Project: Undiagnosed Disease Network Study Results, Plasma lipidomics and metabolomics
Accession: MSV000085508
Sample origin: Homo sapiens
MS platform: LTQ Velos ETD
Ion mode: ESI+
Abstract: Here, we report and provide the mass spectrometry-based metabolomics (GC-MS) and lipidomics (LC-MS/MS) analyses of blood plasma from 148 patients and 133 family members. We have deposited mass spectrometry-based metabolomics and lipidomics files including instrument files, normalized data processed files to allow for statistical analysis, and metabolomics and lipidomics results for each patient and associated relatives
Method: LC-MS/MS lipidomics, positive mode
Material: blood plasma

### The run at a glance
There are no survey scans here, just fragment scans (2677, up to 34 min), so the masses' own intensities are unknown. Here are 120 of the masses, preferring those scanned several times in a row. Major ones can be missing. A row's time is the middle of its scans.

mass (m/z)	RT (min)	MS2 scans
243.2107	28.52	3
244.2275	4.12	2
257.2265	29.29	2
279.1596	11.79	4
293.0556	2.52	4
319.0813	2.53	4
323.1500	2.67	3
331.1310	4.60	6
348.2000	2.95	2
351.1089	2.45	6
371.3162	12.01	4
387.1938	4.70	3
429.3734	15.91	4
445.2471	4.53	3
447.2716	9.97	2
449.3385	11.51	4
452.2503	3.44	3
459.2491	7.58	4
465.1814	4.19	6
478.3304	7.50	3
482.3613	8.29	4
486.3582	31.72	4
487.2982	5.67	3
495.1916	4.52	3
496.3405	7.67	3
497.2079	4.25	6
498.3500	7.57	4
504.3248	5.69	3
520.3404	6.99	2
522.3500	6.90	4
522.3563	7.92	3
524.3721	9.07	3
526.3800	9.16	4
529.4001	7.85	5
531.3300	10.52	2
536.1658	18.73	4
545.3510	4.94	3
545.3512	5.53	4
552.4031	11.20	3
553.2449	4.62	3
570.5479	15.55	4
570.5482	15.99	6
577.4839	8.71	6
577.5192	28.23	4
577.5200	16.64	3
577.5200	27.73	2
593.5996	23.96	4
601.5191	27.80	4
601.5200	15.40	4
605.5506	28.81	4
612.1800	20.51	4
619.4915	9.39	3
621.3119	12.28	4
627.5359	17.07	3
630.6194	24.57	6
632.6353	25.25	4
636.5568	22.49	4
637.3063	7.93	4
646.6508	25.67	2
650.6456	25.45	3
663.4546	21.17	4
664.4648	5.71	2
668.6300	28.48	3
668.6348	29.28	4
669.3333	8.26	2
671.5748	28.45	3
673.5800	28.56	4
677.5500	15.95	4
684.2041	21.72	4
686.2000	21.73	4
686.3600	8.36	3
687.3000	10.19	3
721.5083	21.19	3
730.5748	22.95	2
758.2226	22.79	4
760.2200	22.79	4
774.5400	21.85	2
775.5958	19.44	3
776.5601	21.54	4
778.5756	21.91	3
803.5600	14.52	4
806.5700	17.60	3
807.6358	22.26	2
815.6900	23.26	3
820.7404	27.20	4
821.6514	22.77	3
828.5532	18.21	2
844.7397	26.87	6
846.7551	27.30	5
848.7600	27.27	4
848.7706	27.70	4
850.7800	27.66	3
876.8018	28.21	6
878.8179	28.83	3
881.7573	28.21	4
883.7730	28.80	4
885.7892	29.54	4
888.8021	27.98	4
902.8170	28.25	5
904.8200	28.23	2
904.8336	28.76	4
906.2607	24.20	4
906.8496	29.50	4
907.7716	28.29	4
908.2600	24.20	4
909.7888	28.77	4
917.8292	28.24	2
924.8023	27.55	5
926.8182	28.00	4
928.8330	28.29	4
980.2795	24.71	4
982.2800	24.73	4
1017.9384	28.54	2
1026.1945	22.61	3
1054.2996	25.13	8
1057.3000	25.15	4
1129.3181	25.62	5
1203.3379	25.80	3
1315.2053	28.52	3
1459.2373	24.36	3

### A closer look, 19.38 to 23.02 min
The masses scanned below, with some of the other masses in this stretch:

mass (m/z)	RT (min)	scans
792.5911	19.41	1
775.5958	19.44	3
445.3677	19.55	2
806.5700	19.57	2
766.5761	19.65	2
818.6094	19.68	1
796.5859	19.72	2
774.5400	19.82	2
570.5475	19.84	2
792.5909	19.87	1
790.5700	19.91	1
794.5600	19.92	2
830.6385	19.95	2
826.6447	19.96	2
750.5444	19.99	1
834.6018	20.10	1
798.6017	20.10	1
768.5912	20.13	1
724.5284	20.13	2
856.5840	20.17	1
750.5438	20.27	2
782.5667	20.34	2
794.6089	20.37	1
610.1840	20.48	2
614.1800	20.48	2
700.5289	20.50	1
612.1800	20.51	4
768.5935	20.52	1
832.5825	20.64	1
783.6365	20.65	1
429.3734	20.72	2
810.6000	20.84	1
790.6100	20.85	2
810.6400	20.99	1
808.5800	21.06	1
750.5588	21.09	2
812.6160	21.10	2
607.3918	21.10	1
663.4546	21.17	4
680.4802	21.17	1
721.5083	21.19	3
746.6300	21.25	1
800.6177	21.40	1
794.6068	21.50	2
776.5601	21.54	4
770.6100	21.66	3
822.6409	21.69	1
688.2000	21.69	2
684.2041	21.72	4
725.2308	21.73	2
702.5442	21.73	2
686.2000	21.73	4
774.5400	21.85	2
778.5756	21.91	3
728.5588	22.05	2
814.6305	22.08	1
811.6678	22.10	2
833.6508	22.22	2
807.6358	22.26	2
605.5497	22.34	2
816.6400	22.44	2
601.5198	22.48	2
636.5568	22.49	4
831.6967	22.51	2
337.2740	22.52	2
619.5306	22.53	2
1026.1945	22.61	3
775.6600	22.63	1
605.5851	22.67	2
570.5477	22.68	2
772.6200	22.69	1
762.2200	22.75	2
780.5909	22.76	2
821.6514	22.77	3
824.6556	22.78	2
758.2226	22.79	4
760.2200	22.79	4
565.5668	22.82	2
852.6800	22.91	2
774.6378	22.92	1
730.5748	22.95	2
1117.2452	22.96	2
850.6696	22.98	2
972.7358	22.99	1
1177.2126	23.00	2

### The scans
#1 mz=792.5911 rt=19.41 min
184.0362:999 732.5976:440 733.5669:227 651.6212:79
Tentative composition C46H83NO7P+.

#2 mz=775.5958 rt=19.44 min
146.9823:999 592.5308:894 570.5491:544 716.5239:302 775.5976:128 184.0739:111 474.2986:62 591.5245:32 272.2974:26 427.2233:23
Precursor loses C3H9N to 716.5239. Tentative composition C42H84N2O8P+. This scan alone may not settle the call. (p = 0.75)

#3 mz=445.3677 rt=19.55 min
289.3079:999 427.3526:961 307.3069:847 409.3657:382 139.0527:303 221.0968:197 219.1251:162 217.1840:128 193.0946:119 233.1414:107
Tentative composition C29H49O3+. This scan alone may not settle the call.

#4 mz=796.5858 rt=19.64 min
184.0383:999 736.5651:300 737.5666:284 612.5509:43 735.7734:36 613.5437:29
Precursor loses C2H4O2 to 736.5651. Likely formula C45H82NO8P ([M+H]+, ion C45H83NO8P+). (p = 0.93) Class: Glycerophospholipids. This scan alone may not settle the call.

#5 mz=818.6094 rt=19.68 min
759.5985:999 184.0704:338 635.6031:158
Tentative composition C48H85NO7P+. This scan alone may not settle the call.

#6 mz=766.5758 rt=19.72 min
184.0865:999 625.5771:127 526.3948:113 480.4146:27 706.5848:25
Tentative composition C44H81NO7P+. (p = 0.62)

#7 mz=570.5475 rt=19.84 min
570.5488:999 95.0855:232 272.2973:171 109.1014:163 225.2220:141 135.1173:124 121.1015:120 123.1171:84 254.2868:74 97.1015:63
Tentative composition C35H72NO4+. This scan alone may not settle the call. (p = 0.64)

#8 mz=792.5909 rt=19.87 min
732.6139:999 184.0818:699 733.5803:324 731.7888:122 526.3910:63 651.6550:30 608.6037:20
Tentative composition C46H83NO7P+.

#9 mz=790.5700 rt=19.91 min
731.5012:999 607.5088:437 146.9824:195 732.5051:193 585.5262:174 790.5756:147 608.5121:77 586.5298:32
Likely formula C44H82NO7P ([M+Na]+, ion C44H82NNaO7P+). (p = 0.77) Class: Glycerophospholipids.

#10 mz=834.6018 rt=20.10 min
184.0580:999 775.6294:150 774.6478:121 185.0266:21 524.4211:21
The ion is C48H85NO8P+. This scan alone may not settle the call.

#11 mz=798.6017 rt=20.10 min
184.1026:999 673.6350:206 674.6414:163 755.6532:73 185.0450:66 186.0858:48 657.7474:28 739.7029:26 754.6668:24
Tentative composition C45H85NO8P+. This scan alone may not settle the call.

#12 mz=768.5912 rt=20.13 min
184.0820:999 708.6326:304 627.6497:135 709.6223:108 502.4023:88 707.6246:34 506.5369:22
Tentative composition C44H83NO7P+.

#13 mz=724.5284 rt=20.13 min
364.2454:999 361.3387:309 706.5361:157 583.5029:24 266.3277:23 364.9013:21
Tentative composition C41H75NO7P+. This scan alone may not settle the call.

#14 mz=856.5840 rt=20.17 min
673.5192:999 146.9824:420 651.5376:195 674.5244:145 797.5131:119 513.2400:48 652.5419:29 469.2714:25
Precursor loses C3H9N to 797.5131. A weak lead: PC 40:6, C48H84NO8P, [M+Na]+. (p = 0.61)

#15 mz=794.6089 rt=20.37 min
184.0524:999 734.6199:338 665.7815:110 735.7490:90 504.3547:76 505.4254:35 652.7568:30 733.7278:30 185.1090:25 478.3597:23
A weak lead: PC O-38:5, C46H84NO7P, [M+H]+. This ion alone may not settle the call. (p = 0.53)

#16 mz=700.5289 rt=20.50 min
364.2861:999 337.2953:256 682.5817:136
The ion is C39H75NO7P+. (p = 0.97) Class: Glycerophospholipids. This scan alone may not settle the call.

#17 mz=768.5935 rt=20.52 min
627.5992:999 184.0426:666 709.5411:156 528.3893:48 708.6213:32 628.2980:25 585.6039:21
Tentative composition C44H83NO7P+. This scan alone may not settle the call. (p = 0.60)

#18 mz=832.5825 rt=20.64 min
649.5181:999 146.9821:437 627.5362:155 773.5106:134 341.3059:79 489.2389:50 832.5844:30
Precursor loses C3H9N to 773.5106. A weak lead: PC 38:4, C46H84NO8P, [M+Na]+. (p = 0.50)

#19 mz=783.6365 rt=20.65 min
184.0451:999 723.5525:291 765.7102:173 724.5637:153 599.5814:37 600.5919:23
Precursor loses C3H9N to 724.5637. Tentative composition C45H88N2O6P+. This scan alone may not settle the call.

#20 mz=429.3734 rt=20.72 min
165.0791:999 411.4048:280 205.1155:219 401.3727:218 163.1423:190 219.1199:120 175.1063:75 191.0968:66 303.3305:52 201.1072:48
The ion is C29H49O2+. This scan alone may not settle the call. Much of the strong signal is not assigned to this ion.

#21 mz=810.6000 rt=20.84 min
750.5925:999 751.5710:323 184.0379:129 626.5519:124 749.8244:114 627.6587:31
Tentative composition C46H85NO8P+.

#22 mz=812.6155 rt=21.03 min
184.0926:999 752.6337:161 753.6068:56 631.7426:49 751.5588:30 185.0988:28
Tentative composition C46H87NO8P+. This scan alone may not settle the call.

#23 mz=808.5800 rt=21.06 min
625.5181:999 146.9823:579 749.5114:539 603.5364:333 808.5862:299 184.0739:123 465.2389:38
Tentative composition C44H84NNaO8P+. (p = 0.64) Class: Glycerophospholipids.

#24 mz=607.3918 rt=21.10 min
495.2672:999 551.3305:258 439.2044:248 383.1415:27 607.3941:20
Precursor loses C4H8 to 551.3305. Likely formula C38H55O4P ([M+H]+, ion C38H56O4P+). (p = 0.88). Class: Organic phosphoric acids and derivatives.
Ranked candidates for C38H55O4P [M+H]+: CC(C)(C)c1ccc(OP(=O)(Oc2ccc(C(C)(C)C)cc2C(C)(C)C)Oc2ccc(C(C)(C)C)cc2C(C)(C)C)cc1 (in silico), p=0.16 | (2-tert-butylphenyl) bis(2,4-ditert-butylphenyl) phosphate, CC(C)(C)c1ccc(OP(=O)(Oc2ccccc2C(C)(C)C)Oc2ccc(C(C)(C)C)cc2C(C)(C)C)c(C(C)(C)C)c1, p=0.04 | other, p=0.80

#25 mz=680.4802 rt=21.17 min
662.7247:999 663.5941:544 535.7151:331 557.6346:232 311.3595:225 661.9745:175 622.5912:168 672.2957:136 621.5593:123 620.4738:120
Tentative composition C42H67NO4P+. This ion alone may not settle the call. Much of the strong signal is not assigned to this ion.

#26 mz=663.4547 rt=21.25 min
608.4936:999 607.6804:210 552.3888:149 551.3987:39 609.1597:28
The ion is C42H64O4P+. This scan alone may not settle the call. Much of the strong signal is not assigned to this ion.

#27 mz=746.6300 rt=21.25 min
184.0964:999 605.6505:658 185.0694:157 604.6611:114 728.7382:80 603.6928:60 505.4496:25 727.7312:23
Formula candidates: C46H84NO6+, score 0.68. The first would be C46H80O6 as [M+NH4]+.

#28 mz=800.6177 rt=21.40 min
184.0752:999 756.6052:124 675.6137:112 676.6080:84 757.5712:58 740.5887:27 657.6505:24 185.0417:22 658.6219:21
The ion is C45H87NO8P+. (p = 1.00) Class: Glycerophospholipids.

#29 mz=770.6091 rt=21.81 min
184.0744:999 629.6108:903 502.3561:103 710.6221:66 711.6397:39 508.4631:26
[M+H]+ of PC O-36:3, C44H84NO7P (rule-based lipid annotation).

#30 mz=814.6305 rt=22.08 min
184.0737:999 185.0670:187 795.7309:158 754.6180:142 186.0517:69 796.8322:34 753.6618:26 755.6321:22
[M+H]+ of PC 38:2, C46H88NO8P (rule-based lipid annotation).

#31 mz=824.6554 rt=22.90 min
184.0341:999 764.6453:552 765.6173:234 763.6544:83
Tentative composition C48H91NO7P+. This scan alone may not settle the call.

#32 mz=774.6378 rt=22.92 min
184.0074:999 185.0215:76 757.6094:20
Tentative composition C44H89NO7P+. This scan alone may not settle the call.

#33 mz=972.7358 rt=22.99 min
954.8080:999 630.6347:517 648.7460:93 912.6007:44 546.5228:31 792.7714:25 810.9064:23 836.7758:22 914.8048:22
Tentative composition C54H102NO13+. This scan alone may not settle the call. Much of the strong signal is not assigned to this ion.

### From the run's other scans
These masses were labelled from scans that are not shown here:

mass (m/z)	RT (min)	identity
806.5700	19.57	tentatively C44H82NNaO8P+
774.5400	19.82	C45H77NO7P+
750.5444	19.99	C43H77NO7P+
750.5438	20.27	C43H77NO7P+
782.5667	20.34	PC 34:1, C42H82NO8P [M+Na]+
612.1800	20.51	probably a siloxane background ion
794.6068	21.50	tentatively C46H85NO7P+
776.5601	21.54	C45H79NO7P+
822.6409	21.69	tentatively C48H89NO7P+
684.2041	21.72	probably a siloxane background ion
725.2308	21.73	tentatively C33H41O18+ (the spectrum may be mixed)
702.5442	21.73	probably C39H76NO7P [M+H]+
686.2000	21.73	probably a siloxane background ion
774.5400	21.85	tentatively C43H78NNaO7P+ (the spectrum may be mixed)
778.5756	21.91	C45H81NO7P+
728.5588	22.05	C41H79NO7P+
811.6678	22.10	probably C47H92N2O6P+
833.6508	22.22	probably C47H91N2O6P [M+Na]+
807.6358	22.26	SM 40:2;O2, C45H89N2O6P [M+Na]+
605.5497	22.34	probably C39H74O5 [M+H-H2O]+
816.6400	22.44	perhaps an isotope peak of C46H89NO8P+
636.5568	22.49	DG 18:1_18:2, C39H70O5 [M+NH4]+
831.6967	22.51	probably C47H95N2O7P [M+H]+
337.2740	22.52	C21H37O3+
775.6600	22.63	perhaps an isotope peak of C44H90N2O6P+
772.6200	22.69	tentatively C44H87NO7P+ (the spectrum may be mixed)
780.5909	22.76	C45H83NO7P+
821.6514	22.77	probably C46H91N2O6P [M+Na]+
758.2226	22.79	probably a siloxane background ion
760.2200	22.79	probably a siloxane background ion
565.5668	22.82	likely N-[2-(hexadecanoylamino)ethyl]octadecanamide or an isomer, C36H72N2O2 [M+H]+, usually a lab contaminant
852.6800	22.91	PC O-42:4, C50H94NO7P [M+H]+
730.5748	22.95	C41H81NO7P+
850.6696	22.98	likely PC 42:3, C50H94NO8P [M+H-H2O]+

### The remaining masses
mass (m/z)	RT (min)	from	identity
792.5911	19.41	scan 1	tentatively C46H83NO7P+
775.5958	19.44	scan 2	tentatively C42H84N2O8P+
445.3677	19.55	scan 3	tentatively C29H49O3+
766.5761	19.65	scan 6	tentatively C44H81NO7P+
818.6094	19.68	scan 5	tentatively C48H85NO7P+
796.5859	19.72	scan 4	probably C45H82NO8P [M+H]+
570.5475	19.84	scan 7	tentatively C35H72NO4+
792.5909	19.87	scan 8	tentatively C46H83NO7P+
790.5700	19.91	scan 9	probably C44H82NO7P [M+Na]+
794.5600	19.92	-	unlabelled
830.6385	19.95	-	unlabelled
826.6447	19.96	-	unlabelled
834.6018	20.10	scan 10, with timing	probably [M+H]+ of the molecule that gives 856.5840 (tentatively PC 40:6)
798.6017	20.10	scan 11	tentatively C45H85NO8P+
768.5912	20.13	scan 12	tentatively C44H83NO7P+
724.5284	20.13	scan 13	tentatively C41H75NO7P+
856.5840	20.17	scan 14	tentatively PC 40:6, C48H84NO8P [M+Na]+
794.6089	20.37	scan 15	tentatively PC O-38:5, C46H84NO7P [M+H]+
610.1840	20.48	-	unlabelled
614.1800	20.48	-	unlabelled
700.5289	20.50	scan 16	probably C39H75NO7P+
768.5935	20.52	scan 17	tentatively C44H83NO7P+
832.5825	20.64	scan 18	tentatively PC 38:4, C46H84NO8P [M+Na]+
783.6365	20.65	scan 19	tentatively C45H88N2O6P+
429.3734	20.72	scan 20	probably C29H49O2+ (the spectrum may be mixed)
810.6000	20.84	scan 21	tentatively C46H85NO8P+
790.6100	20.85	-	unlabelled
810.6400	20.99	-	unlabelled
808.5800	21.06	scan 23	tentatively C44H84NNaO8P+
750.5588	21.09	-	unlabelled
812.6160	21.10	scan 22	tentatively C46H87NO8P+
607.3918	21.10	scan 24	probably C38H55O4P [M+H]+
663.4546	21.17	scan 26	probably C42H64O4P+ (the spectrum may be mixed)
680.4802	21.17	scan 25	tentatively C42H67NO4P+ (the spectrum may be mixed)
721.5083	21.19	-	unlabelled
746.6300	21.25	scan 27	unlabelled
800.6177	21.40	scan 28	C45H87NO8P+
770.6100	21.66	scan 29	PC O-36:3, C44H84NO7P [M+H]+
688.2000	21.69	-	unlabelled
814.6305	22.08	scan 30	PC 38:2, C46H88NO8P [M+H]+
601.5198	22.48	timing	probably [M+H-H2O]+ of the molecule that gives 636.5568 (DG 18:1_18:2)
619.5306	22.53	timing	probably [M+H]+ of the molecule that gives 636.5568 (DG 18:1_18:2)
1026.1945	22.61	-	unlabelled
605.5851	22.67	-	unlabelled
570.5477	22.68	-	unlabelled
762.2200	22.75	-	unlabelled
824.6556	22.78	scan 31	tentatively C48H91NO7P+
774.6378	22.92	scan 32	tentatively C44H89NO7P+
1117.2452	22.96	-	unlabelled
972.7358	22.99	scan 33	tentatively C54H102NO13+ (the spectrum may be mixed)
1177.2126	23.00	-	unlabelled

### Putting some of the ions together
- At 20.17 min, 2 masses probably come from one molecule, tentatively PC 40:6 (C48H84NO8P): 856.5840 [M+Na]+ and 834.6018 [M+H]+.
- At 22.49 min, 3 masses probably come from one molecule, DG 18:1_18:2 (C39H70O5): 636.5568 [M+NH4]+, 619.5306 [M+H]+ and 601.5198 [M+H-H2O]+.